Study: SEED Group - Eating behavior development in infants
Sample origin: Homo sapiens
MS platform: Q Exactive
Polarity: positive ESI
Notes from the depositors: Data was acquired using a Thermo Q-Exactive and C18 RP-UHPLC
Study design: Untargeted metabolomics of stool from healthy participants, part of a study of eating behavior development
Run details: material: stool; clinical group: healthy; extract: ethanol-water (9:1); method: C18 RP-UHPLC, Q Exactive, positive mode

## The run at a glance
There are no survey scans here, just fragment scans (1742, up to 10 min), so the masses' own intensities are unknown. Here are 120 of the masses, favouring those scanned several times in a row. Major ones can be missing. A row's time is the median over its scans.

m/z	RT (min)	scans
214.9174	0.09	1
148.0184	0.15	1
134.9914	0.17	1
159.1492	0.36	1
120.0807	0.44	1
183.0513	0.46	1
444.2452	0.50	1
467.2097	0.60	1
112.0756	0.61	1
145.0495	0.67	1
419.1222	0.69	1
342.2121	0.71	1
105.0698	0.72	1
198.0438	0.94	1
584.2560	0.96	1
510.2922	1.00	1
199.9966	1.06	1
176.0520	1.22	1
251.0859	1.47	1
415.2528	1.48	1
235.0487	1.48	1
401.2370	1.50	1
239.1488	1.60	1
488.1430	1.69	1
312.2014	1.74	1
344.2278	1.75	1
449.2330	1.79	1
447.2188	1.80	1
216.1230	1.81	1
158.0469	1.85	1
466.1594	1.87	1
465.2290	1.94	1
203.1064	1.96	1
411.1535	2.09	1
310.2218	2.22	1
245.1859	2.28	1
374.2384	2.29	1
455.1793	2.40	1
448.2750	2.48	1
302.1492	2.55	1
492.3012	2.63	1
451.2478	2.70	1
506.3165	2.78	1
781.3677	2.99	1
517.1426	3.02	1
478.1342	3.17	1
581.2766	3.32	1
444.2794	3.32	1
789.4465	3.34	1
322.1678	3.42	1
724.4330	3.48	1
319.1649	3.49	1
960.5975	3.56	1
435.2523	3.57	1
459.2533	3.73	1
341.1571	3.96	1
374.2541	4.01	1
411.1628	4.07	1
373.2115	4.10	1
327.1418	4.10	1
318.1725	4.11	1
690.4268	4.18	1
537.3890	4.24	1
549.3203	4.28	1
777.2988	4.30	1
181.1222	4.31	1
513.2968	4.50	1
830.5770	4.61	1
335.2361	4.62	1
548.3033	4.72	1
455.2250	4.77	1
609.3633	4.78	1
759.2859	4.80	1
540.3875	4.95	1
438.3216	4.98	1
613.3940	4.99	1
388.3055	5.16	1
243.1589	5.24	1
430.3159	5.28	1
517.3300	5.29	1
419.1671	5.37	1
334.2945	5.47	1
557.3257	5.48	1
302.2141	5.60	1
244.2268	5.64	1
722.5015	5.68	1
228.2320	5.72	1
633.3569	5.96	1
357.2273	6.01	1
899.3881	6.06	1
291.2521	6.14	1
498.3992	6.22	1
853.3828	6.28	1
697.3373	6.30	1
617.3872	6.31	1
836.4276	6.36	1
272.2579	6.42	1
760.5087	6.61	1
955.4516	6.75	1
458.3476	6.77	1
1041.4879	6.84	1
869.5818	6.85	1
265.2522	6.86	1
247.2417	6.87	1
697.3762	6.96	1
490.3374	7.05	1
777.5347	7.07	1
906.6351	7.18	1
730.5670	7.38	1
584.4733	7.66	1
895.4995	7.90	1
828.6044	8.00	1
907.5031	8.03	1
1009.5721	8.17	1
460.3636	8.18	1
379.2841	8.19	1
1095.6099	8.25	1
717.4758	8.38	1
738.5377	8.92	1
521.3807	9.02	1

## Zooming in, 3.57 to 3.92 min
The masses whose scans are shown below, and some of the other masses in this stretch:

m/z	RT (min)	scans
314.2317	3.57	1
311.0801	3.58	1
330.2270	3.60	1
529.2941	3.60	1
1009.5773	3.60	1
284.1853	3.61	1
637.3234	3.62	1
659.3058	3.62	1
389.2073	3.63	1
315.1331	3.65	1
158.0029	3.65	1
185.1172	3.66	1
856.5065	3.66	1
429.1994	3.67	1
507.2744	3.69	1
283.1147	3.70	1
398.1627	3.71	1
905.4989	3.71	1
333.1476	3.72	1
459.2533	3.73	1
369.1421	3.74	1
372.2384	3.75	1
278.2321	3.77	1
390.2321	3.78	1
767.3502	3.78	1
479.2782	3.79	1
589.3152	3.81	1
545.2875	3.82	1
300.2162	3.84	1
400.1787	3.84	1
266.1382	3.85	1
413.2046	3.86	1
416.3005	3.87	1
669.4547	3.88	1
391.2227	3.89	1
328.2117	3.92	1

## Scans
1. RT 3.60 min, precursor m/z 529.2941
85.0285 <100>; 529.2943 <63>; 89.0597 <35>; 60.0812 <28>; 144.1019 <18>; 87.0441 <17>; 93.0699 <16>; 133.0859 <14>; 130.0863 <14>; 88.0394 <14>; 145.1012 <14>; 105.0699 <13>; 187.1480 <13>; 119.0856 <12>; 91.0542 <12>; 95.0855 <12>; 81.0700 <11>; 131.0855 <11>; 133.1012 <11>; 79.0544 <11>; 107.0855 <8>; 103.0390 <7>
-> Tentative composition C26H45N2O7S+. Another ion of the same compound would help confirm this. (p = 0.62).
Peaks:
- 60.0812: C3H10N+
- 79.0544: C6H7+
- 81.0700: C6H9+
- 85.0285: C4H5O2+
- 87.0441: C4H7O2+
- 88.0394: C3H6NO2+
- 91.0542: C7H7+
- 93.0699: C7H9+
- 95.0855: C7H11+
- 103.0390: C4H7O3+
- 105.0699: C8H9+
- 107.0855: C8H11+
- 119.0856: C9H11+
- 130.0863: C6H12NO2+
- 131.0855: C10H11+
- 144.1019: C7H14NO2+
- 145.1012: C11H13+
- 187.1480: C14H19+
- 529.2943: C26H45N2O7S+ (precursor)

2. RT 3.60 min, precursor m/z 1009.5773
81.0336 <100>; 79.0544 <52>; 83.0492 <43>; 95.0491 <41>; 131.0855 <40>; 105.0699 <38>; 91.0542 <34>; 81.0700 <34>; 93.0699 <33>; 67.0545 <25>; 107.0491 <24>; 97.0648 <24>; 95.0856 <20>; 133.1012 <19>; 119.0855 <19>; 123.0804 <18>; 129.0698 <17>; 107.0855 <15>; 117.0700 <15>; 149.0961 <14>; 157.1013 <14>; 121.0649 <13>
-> [M+Na]+ of C44H90O23; best candidate, uncertain: OCCOCCOCCOCCOCCOCCOCCOCCOCCOCCOCCOCCOCCOCCOCCOCCOCCOCCOCCOCCOCCOCCO. Another ion of the same compound would help confirm this. (p = 0.64).
Peaks:
- 67.0545: C5H7+
- 79.0544: C6H7+
- 81.0336: C5H5O+
- 81.0700: C6H9+
- 83.0492: C5H7O+
- 91.0542: C7H7+
- 93.0699: C7H9+
- 95.0491: C6H7O+
- 95.0856: C7H11+
- 97.0648: C6H9O+
- 105.0699: C8H9+
- 107.0491: C7H7O+
- 107.0855: C8H11+
- 117.0700: C9H9+
- 119.0855: C9H11+
- 121.0649: C8H9O+
- 123.0804: C8H11O+
- 129.0698: C10H9+
- 131.0855: C10H11+
- 149.0961: C10H13O+
- 157.1013: C12H13+

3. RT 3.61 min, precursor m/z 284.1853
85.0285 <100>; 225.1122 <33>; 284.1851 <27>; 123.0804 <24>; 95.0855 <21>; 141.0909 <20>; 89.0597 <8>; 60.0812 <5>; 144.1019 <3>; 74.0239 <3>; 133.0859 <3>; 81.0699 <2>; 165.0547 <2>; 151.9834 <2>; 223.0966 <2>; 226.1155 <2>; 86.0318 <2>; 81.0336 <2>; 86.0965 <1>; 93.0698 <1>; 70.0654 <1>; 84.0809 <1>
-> [M+H]+ of CAR 8:2, C15H25NO4 (rule-based lipid annotation).
Peaks:
- 60.0812: C3H10N+
- 85.0285: C4H5O2+
- 95.0855: C7H11+
- 123.0804: C8H11O+
- 141.0909: C8H13O2+
- 225.1122: C12H17O4+
- 284.1851: C15H26NO4+ (precursor)

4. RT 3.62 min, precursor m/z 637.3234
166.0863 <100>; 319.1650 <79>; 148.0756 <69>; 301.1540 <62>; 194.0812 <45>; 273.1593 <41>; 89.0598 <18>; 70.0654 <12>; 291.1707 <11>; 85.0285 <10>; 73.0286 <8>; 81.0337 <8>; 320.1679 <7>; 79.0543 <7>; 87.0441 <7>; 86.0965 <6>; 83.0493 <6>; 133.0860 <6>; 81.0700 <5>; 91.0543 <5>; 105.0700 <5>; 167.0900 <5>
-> Tentative composition C34H45N4O8+. (p = 0.51).
Peaks:
- 70.0654: C4H8N+
- 73.0286: C3H5O2+
- 79.0543: C6H7+
- 81.0337: C5H5O+
- 81.0700: C6H9+
- 83.0493: C5H7O+
- 85.0285: C4H5O2+
- 86.0965: C5H12N+
- 87.0441: C4H7O2+
- 91.0543: C7H7+
- 105.0700: C8H9+
- 148.0756: C9H10NO+
- 166.0863: C9H12NO2+
- 194.0812: C10H12NO3+
- 273.1593: C16H21N2O2+
- 291.1707: C16H23N2O3+
- 301.1540: C17H21N2O3+
- 319.1650: C17H23N2O4+

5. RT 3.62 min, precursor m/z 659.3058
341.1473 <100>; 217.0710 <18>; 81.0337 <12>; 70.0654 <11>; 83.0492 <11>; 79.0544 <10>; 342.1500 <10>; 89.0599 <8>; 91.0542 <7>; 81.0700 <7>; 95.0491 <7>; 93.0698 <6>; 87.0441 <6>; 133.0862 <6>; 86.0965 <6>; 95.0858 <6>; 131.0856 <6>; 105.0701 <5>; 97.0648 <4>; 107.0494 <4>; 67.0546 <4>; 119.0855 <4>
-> Low-mass fragments fit 131.0856 C10H11+, 105.0701 C8H9+, 95.0858 C7H11+, 95.0491 C6H7O+, 93.0698 C7H9+, 91.0542 C7H7+, 89.0599 C4H9O2+, 87.0441 C4H7O2+, 86.0965 C5H12N+, 83.0492 C5H7O+, 81.0700 C6H9+, 81.0337 C5H5O+, 79.0544 C6H7+, 70.0654 C4H8N+.

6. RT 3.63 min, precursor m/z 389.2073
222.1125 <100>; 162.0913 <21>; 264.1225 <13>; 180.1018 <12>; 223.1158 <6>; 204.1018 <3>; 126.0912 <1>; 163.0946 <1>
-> Tentative composition C21H29N2O5+. This scan alone may not settle the call. (p = 0.74).
Peaks:
- 162.0913: C10H12NO+
- 180.1018: C10H14NO2+
- 222.1125: C12H16NO3+
- 264.1225: C14H18NO4+

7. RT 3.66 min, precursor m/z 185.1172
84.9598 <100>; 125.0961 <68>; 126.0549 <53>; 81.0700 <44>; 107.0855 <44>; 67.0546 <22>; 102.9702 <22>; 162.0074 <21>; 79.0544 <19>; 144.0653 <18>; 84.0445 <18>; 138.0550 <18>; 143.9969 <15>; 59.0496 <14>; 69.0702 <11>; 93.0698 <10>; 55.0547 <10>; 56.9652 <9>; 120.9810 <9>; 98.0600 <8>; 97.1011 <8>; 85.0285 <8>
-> Likely formula C10H16O3 ([M+H]+, ion C10H17O3+). Some main peaks are unassigned, so the spectrum may be mixed.

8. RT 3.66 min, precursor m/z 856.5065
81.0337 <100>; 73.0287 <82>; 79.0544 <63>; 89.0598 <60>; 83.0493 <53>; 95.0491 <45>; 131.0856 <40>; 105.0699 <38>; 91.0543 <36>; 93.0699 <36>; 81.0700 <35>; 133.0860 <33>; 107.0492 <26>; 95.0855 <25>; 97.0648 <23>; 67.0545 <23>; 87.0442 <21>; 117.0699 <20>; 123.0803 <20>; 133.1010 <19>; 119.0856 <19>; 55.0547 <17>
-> Low-mass fragments fit 131.0856 C10H11+, 123.0803 C8H11O+, 119.0856 C9H11+, 117.0699 C9H9+, 107.0492 C7H7O+, 105.0699 C8H9+, 97.0648 C6H9O+, 95.0855 C7H11+, 95.0491 C6H7O+, 93.0699 C7H9+, 91.0543 C7H7+, 89.0598 C4H9O2+, 87.0442 C4H7O2+, 83.0493 C5H7O+, 81.0700 C6H9+, 81.0337 C5H5O+, 79.0544 C6H7+, 73.0287 C3H5O2+, 67.0545 C5H7+, 55.0547 C4H7+. Commonly read as 91.0543 (benzyl or tropylium), 89.0598 (polyethylene glycol unit), though other structures fit.

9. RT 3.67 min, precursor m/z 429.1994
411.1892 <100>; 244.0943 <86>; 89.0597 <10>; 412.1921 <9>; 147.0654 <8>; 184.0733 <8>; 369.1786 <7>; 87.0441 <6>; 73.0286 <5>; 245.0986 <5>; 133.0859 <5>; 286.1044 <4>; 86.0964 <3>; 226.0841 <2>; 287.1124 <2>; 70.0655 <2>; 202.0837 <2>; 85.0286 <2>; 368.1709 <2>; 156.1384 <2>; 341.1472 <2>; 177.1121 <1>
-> Neutral losses: H2O to 411.1892. Candidate ion formulas, none certain: C21H30N2NaO6+, score 0.85. The first would be C21H30N2O6 as [M+Na]+. Assuming C21H30N2NaO6+: fragment formulas: 411.1892 C21H28N2NaO5+, 369.1786 C19H26N2NaO4+, 244.0943 C12H15NNaO3+, 147.0654 C6H11O4+, 87.0441 C4H7O2+, 73.0286 C3H5O2+.

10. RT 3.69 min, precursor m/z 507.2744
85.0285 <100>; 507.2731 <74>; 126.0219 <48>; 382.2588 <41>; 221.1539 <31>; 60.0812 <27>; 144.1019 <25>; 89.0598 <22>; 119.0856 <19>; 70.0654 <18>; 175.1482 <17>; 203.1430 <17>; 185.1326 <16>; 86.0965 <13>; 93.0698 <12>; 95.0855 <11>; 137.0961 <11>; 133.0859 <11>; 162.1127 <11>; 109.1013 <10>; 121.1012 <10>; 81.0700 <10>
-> Likely formula C23H42N2O8S ([M+H]+, ion C23H43N2O8S+). (p = 0.76).
Peaks:
- 60.0812: C3H10N+
- 70.0654: C4H8N+
- 81.0700: C6H9+
- 85.0285: C4H5O2+
- 86.0965: C5H12N+
- 89.0598: C4H9O2+
- 93.0698: C7H9+
- 95.0855: C7H11+
- 109.1013: C8H13+
- 119.0856: C9H11+
- 121.1012: C9H13+
- 126.0219: C2H8NO3S+
- 137.0961: C9H13O+
- 144.1019: C7H14NO2+
- 162.1127: C7H16NO3+
- 175.1482: C13H19+
- 185.1326: C14H17+
- 203.1430: C14H19O+
- 221.1539: C14H21O2+
- 382.2588: C21H36NO5+
- 507.2731: C23H43N2O8S+ (precursor)
Possible structures for C23H42N2O8S [M+H]+ (probability):
- C[N+](C)(C)CC(CC(=O)[O-])OC(=O)CCCCCCCC=CCCCC(=O)NCCS(=O)(=O)O (in silico): 11%
- not listed: 89%

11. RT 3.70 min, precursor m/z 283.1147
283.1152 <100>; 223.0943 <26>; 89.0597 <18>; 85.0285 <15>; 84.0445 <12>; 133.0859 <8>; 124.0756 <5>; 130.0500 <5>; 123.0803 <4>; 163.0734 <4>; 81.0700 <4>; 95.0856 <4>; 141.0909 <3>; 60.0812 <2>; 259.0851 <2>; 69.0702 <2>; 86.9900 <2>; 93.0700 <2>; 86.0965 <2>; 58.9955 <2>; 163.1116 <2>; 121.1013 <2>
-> Likely formula C12H20O6 ([M+Na]+, ion C12H20NaO6+). (p = 0.81).
Peaks:
- 69.0702: C5H9+
- 81.0700: C6H9+
- 85.0285: C4H5O2+
- 89.0597: C4H9O2+
- 93.0700: C7H9+
- 95.0856: C7H11+
- 121.1013: C9H13+
- 123.0803: C8H11O+
- 141.0909: C8H13O2+
- 163.0734: C8H12NaO2+
- 163.1116: C11H15O+
- 223.0943: C10H16NaO4+
- 283.1152: C12H20NaO6+ (precursor)

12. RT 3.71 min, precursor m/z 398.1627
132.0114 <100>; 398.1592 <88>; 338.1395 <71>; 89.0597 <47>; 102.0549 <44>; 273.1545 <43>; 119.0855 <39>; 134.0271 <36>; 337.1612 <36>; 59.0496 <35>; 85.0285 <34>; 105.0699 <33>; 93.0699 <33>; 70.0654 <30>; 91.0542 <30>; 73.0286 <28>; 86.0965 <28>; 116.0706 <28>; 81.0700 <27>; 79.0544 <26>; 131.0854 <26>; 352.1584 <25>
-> Neutral losses: CH2O2 to 352.1584. Low-mass fragments fit 131.0854 C10H11+, 119.0855 C9H11+, 116.0706 C5H10NO2+, 105.0699 C8H9+, 102.0549 C4H8NO2+, 93.0699 C7H9+, 91.0542 C7H7+, 89.0597 C4H9O2+, 86.0965 C5H12N+, 85.0285 C4H5O2+, 81.0700 C6H9+, 79.0544 C6H7+, 73.0286 C3H5O2+, 70.0654 C4H8N+, 59.0496 C3H7O+. Commonly read as 91.0542 (benzyl or tropylium), 89.0597 (polyethylene glycol unit), 86.0965 (leucine or isoleucine immonium), though other structures fit.

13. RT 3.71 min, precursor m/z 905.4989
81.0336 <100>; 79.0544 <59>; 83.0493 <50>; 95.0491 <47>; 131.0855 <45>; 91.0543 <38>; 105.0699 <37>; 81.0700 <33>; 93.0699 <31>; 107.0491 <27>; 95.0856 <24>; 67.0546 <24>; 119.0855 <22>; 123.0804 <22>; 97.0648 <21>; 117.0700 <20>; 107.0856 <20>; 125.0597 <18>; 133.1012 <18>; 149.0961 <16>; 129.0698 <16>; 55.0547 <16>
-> Low-mass fragments fit 149.0961 C10H13O+, 131.0855 C10H11+, 129.0698 C10H9+, 125.0597 C7H9O2+, 123.0804 C8H11O+, 119.0855 C9H11+, 117.0700 C9H9+, 107.0856 C8H11+, 107.0491 C7H7O+, 105.0699 C8H9+, 97.0648 C6H9O+, 95.0856 C7H11+, 95.0491 C6H7O+, 93.0699 C7H9+, 91.0543 C7H7+, 83.0493 C5H7O+, 81.0700 C6H9+, 81.0336 C5H5O+, 79.0544 C6H7+, 67.0546 C5H7+, 55.0547 C4H7+. Commonly read as 91.0543 (benzyl or tropylium), though other structures fit.

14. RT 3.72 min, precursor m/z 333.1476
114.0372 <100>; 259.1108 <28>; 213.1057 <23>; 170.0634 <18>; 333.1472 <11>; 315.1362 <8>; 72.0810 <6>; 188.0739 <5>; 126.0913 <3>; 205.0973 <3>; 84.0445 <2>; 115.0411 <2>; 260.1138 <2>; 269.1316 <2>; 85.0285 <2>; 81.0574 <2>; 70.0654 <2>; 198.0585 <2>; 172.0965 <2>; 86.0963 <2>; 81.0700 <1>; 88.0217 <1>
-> Likely formula C14H24N2O5S ([M+H]+, ion C14H25N2O5S+). (p = 0.90).
Peaks:
- 72.0810: C4H10N+
- 114.0372: C5H8NS+
- 170.0634: C8H12NOS+
- 188.0739: C8H14NO2S+
- 213.1057: C10H17N2OS+
- 259.1108: C11H19N2O3S+
- 315.1362: C14H23N2O4S+
- 333.1472: C14H25N2O5S+ (precursor)

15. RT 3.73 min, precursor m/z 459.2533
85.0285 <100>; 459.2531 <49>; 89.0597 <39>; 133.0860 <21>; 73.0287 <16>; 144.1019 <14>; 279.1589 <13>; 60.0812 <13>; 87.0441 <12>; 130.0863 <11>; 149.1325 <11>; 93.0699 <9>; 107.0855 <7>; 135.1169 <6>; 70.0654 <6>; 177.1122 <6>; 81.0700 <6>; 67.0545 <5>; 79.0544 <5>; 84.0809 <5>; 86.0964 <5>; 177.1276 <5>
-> Low-mass fragments fit 149.1325 C11H17+, 144.1019 C7H14NO2+, 135.1169 C10H15+, 130.0863 C6H12NO2+, 107.0855 C8H11+, 93.0699 C7H9+, 89.0597 C4H9O2+, 87.0441 C4H7O2+, 85.0285 C4H5O2+, 81.0700 C6H9+, 79.0544 C6H7+, 73.0287 C3H5O2+, 70.0654 C4H8N+, 67.0545 C5H7+, 60.0812 C3H10N+. Commonly read as 89.0597 (polyethylene glycol unit), 85.0285 (the acylcarnitine marker), though other structures fit. Candidate ion formulas, none certain: C22H39N2O6S+, score 0.11.

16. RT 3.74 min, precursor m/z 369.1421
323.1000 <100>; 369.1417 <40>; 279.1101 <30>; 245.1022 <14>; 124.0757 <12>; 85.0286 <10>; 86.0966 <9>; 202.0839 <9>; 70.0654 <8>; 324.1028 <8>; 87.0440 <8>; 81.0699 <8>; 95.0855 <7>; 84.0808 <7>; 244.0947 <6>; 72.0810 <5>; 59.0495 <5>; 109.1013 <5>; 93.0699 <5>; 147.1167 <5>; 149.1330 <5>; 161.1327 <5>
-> Neutral losses: C2H6O to 323.1000. Low-mass fragments fit 124.0757 C7H10NO+, 109.1013 C8H13+, 95.0855 C7H11+, 93.0699 C7H9+, 87.0440 C4H7O2+, 86.0966 C5H12N+, 85.0286 C4H5O2+, 84.0808 C5H10N+, 81.0699 C6H9+, 72.0810 C4H10N+, 70.0654 C4H8N+, 59.0495 C3H7O+.

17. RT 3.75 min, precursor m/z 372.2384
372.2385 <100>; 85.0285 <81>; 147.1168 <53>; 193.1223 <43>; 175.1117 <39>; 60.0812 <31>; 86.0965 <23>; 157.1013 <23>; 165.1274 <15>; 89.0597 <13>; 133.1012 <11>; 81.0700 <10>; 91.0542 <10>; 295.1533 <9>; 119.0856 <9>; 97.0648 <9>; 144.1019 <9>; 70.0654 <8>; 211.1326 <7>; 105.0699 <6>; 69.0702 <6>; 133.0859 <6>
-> CAR 12:2;O2, C19H33NO6, [M+H]+; acylcarnitine by its class-specific fragments. Only the carbons, unsaturation and extra oxygens of the chain are known.
Peaks:
- 60.0812: C3H10N+
- 69.0702: C5H9+
- 70.0654: C4H8N+
- 81.0700: C6H9+
- 85.0285: C4H5O2+
- 86.0965: C5H12N+
- 89.0597: C4H9O2+
- 91.0542: C7H7+
- 97.0648: C6H9O+
- 105.0699: C8H9+
- 119.0856: C9H11+
- 144.1019: C7H14NO2+
- 147.1168: C11H15+
- 157.1013: C12H13+
- 165.1274: C11H17O+
- 175.1117: C12H15O+
- 193.1223: C12H17O2+
- 211.1326: C12H19O3+
- 295.1533: C16H23O5+
- 372.2385: C19H34NO6+ (precursor)

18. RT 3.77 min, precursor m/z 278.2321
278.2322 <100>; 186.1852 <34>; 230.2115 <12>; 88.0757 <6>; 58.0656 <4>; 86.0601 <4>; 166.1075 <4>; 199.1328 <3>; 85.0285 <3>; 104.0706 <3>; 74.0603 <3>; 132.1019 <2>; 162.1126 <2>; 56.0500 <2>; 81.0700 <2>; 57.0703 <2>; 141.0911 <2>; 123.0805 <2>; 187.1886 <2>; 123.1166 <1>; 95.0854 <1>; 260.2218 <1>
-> Likely formula C14H31NO4 ([M+H]+, ion C14H32NO4+). (p = 0.89). Class: Organonitrogen compounds.
Peaks:
- 56.0500: C3H6N+
- 57.0703: C4H9+
- 58.0656: C3H8N+
- 74.0603: C3H8NO+
- 81.0700: C6H9+
- 85.0285: C4H5O2+
- 86.0601: C4H8NO+
- 88.0757: C4H10NO+
- 95.0854: C7H11+
- 104.0706: C4H10NO2+
- 123.0805: C8H11O+
- 123.1166: C9H15+
- 132.1019: C6H14NO2+
- 141.0911: C8H13O2+
- 162.1126: C7H16NO3+
- 166.1075: C6H16NO4+
- 186.1852: C11H24NO+
- 230.2115: C13H28NO2+
- 260.2218: C14H30NO3+
- 278.2322: C14H32NO4+ (precursor)
Possible structures for C14H31NO4 [M+H]+ (probability):
- CCCCCCCC[N+]([O-])(CCO)CCOCCO (in silico): 18%
- 3-[2,3-dihydroxypropyl(octyl)amino]propane-1,2-diol, CCCCCCCCN(CC(O)CO)CC(O)CO: 4%
- not listed: 78%

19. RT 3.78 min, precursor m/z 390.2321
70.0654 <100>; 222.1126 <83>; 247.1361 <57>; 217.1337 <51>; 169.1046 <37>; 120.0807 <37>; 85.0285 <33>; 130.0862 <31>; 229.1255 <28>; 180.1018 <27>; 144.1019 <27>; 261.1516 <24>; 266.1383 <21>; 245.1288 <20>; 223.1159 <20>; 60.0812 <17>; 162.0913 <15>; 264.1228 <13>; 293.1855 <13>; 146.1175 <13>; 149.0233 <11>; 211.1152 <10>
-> Low-mass fragments fit 146.1175 C7H16NO2+, 144.1019 C7H14NO2+, 130.0862 C6H12NO2+, 120.0807 C8H10N+, 85.0285 C4H5O2+, 70.0654 C4H8N+, 60.0812 C3H10N+. Commonly read as 120.0807 (phenylalanine immonium), 85.0285 (the acylcarnitine marker), 70.0654 (proline immonium), though other structures fit.

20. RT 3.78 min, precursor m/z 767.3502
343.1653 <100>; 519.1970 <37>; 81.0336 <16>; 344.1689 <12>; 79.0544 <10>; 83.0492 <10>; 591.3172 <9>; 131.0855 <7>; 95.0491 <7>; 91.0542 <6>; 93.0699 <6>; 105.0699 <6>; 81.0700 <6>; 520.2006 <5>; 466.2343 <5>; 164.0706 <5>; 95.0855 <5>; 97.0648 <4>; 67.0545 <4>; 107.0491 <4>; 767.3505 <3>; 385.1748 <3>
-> Low-mass fragments fit 131.0855 C10H11+, 105.0699 C8H9+, 95.0491 C6H7O+, 93.0699 C7H9+, 91.0542 C7H7+, 83.0492 C5H7O+, 81.0700 C6H9+, 81.0336 C5H5O+, 79.0544 C6H7+.

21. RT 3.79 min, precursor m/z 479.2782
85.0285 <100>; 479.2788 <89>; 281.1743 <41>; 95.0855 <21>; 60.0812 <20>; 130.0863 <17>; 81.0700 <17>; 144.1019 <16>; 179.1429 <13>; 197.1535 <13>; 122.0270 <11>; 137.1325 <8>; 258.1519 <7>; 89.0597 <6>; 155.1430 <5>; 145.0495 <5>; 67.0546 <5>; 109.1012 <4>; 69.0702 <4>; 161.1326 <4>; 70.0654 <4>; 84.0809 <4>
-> Low-mass fragments fit 144.1019 C7H14NO2+, 137.1325 C10H17+, 130.0863 C6H12NO2+, 95.0855 C7H11+, 89.0597 C4H9O2+, 85.0285 C4H5O2+, 81.0700 C6H9+, 60.0812 C3H10N+. Commonly read as 85.0285 (the acylcarnitine marker), though other structures fit. Candidate ion formulas, none certain: C22H43N2O7S+, score 0.13.

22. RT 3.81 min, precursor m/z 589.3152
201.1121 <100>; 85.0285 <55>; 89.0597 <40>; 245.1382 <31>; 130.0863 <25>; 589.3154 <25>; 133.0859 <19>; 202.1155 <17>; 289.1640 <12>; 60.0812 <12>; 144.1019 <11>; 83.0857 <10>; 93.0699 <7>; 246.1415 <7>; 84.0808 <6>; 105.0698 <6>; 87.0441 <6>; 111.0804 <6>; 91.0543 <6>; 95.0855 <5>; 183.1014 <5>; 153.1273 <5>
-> Low-mass fragments fit 153.1273 C10H17O+, 144.1019 C7H14NO2+, 130.0863 C6H12NO2+, 111.0804 C7H11O+, 105.0698 C8H9+, 95.0855 C7H11+, 93.0699 C7H9+, 91.0543 C7H7+, 89.0597 C4H9O2+, 87.0441 C4H7O2+, 85.0285 C4H5O2+, 84.0808 C5H10N+, 83.0857 C6H11+, 60.0812 C3H10N+. Commonly read as 89.0597 (polyethylene glycol unit), 85.0285 (the acylcarnitine marker), though other structures fit.

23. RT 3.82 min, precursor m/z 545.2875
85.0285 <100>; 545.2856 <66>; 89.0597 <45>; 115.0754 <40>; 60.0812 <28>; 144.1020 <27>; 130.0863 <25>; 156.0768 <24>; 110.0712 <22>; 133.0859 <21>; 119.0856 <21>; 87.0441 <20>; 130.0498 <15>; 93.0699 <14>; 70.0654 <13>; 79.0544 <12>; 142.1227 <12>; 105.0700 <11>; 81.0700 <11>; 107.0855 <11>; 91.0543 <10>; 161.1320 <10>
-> Low-mass fragments fit 161.1320 C12H17+, 156.0768 C6H10N3O2+, 144.1020 C7H14NO2+, 142.1227 C8H16NO+, 130.0863 C6H12NO2+, 130.0498 C5H8NO3+, 119.0856 C9H11+, 115.0754 C6H11O2+, 110.0712 C5H8N3+, 107.0855 C8H11+, 105.0700 C8H9+, 93.0699 C7H9+, 91.0543 C7H7+, 89.0597 C4H9O2+, 87.0441 C4H7O2+, 85.0285 C4H5O2+, 81.0700 C6H9+, 79.0544 C6H7+, 70.0654 C4H8N+, 60.0812 C3H10N+. Commonly read as 110.0712 (histidine immonium), 89.0597 (polyethylene glycol unit), 85.0285 (the acylcarnitine marker), though other structures fit.

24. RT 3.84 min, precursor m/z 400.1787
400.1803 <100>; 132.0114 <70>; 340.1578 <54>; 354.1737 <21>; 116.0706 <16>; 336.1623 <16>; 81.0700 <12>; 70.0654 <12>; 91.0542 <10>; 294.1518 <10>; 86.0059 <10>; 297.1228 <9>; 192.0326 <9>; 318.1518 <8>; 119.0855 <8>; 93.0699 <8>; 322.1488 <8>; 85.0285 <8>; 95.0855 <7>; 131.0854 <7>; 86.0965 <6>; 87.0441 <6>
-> Best formula C19H29NO6S as [M+H]+; not identified further.
Peaks:
- 70.0654: C4H8N+
- 81.0700: C6H9+
- 85.0285: C4H5O2+
- 86.0059: C3H4NS+
- 86.0965: C5H12N+
- 87.0441: C4H7O2+
- 91.0542: C7H7+
- 93.0699: C7H9+
- 95.0855: C7H11+
- 116.0706: C5H10NO2+
- 119.0855: C9H11+
- 131.0854: C10H11+
- 132.0114: C4H6NO2S+
- 192.0326: C6H10NO4S+
- 294.1518: C16H24NO2S+
- 318.1518: C18H24NO2S+
- 336.1623: C18H26NO3S+
- 340.1578: C17H26NO4S+
- 354.1737: C18H28NO4S+
- 400.1803: C19H30NO6S+ (precursor)

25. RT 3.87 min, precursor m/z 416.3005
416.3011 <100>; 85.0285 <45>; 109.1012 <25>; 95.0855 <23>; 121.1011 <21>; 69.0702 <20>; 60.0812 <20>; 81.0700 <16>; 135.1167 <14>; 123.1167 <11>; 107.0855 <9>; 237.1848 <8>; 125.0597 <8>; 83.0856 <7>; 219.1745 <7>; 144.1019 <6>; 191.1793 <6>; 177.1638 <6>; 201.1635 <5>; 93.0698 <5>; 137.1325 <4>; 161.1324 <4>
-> acylcarnitine; CAR 15:1;O2; C22H41NO6; [M+H]+. Only the carbons, unsaturation and extra oxygens of the chain are known.
Peaks:
- 60.0812: C3H10N+
- 69.0702: C5H9+
- 81.0700: C6H9+
- 83.0856: C6H11+
- 85.0285: C4H5O2+
- 93.0698: C7H9+
- 95.0855: C7H11+
- 107.0855: C8H11+
- 109.1012: C8H13+
- 121.1011: C9H13+
- 123.1167: C9H15+
- 125.0597: C7H9O2+
- 135.1167: C10H15+
- 137.1325: C10H17+
- 144.1019: C7H14NO2+
- 161.1324: C12H17+
- 177.1638: C13H21+
- 191.1793: C14H23+
- 201.1635: C15H21+
- 219.1745: C15H23O+
- 237.1848: C15H25O2+
- 416.3011: C22H42NO6+ (precursor)

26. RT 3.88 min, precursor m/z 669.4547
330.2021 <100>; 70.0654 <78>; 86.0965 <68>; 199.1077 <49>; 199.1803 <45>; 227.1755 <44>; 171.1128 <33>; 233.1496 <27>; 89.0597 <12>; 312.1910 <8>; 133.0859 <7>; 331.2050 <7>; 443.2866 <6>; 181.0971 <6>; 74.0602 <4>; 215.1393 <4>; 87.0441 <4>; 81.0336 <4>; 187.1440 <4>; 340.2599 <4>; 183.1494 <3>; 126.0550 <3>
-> Likely formula C33H60N6O8 ([M+H]+, ion C33H61N6O8+). (p = 0.99).
Peaks:
- 70.0654: C4H8N+
- 74.0602: C3H8NO+
- 86.0965: C5H12N+
- 171.1128: C8H15N2O2+
- 181.0971: C9H13N2O2+
- 199.1077: C9H15N2O3+
- 199.1803: C11H23N2O+
- 227.1755: C12H23N2O2+
- 233.1496: C10H21N2O4+
- 312.1910: C15H26N3O4+
- 330.2021: C15H28N3O5+
- 443.2866: C21H39N4O6+

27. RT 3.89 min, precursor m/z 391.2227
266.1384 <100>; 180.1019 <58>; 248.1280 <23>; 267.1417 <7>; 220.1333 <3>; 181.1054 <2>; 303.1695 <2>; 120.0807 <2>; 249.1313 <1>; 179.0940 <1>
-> Candidate ion formulas, none certain: C21H31N2O5+, score 0.82. Assuming C21H31N2O5+: fragments: 266.1384 C14H20NO4+, 248.1280 C14H18NO3+, 180.1019 C10H14NO2+.

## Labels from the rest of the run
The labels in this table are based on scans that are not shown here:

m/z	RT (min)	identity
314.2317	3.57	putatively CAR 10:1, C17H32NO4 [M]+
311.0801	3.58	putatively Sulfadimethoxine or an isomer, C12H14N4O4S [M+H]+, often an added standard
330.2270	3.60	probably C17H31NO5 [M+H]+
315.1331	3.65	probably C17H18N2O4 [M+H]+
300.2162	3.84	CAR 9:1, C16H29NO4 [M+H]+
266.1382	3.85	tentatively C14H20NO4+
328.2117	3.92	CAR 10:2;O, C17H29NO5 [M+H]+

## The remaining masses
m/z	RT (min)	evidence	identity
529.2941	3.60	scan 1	tentatively C26H45N2O7S+
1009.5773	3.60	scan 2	tentatively OCCOCCOCCOCCOCCOCCOCCOCCOCCOCCOCCOCCOCCOCCOCCOCCOCCOCCOCCOCCOCCOCCO, C44H90O23 [M+Na]+, usually a lab contaminant
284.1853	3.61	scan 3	CAR 8:2, C15H25NO4 [M+H]+
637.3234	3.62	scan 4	tentatively C34H45N4O8+
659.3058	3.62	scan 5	unlabelled
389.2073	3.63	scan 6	tentatively C21H29N2O5+
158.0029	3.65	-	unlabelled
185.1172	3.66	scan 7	probably C10H16O3 [M+H]+ (the spectrum may be mixed)
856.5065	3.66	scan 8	unlabelled
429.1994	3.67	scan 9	unlabelled
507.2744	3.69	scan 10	probably C23H42N2O8S [M+H]+
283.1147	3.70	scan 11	probably C12H20O6 [M+Na]+
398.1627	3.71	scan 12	unlabelled
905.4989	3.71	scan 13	unlabelled
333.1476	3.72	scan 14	probably C14H24N2O5S [M+H]+
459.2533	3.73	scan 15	unlabelled
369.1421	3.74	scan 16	unlabelled
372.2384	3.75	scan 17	CAR 12:2;O2, C19H33NO6 [M+H]+
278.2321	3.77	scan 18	probably C14H31NO4 [M+H]+
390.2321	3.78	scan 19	unlabelled
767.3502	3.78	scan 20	unlabelled
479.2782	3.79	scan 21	unlabelled
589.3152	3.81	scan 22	unlabelled
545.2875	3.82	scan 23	unlabelled
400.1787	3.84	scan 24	probably C19H29NO6S [M+H]+
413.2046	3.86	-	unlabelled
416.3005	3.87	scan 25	CAR 15:1;O2, C22H41NO6 [M+H]+
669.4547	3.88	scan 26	probably C33H60N6O8 [M+H]+
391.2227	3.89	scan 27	unlabelled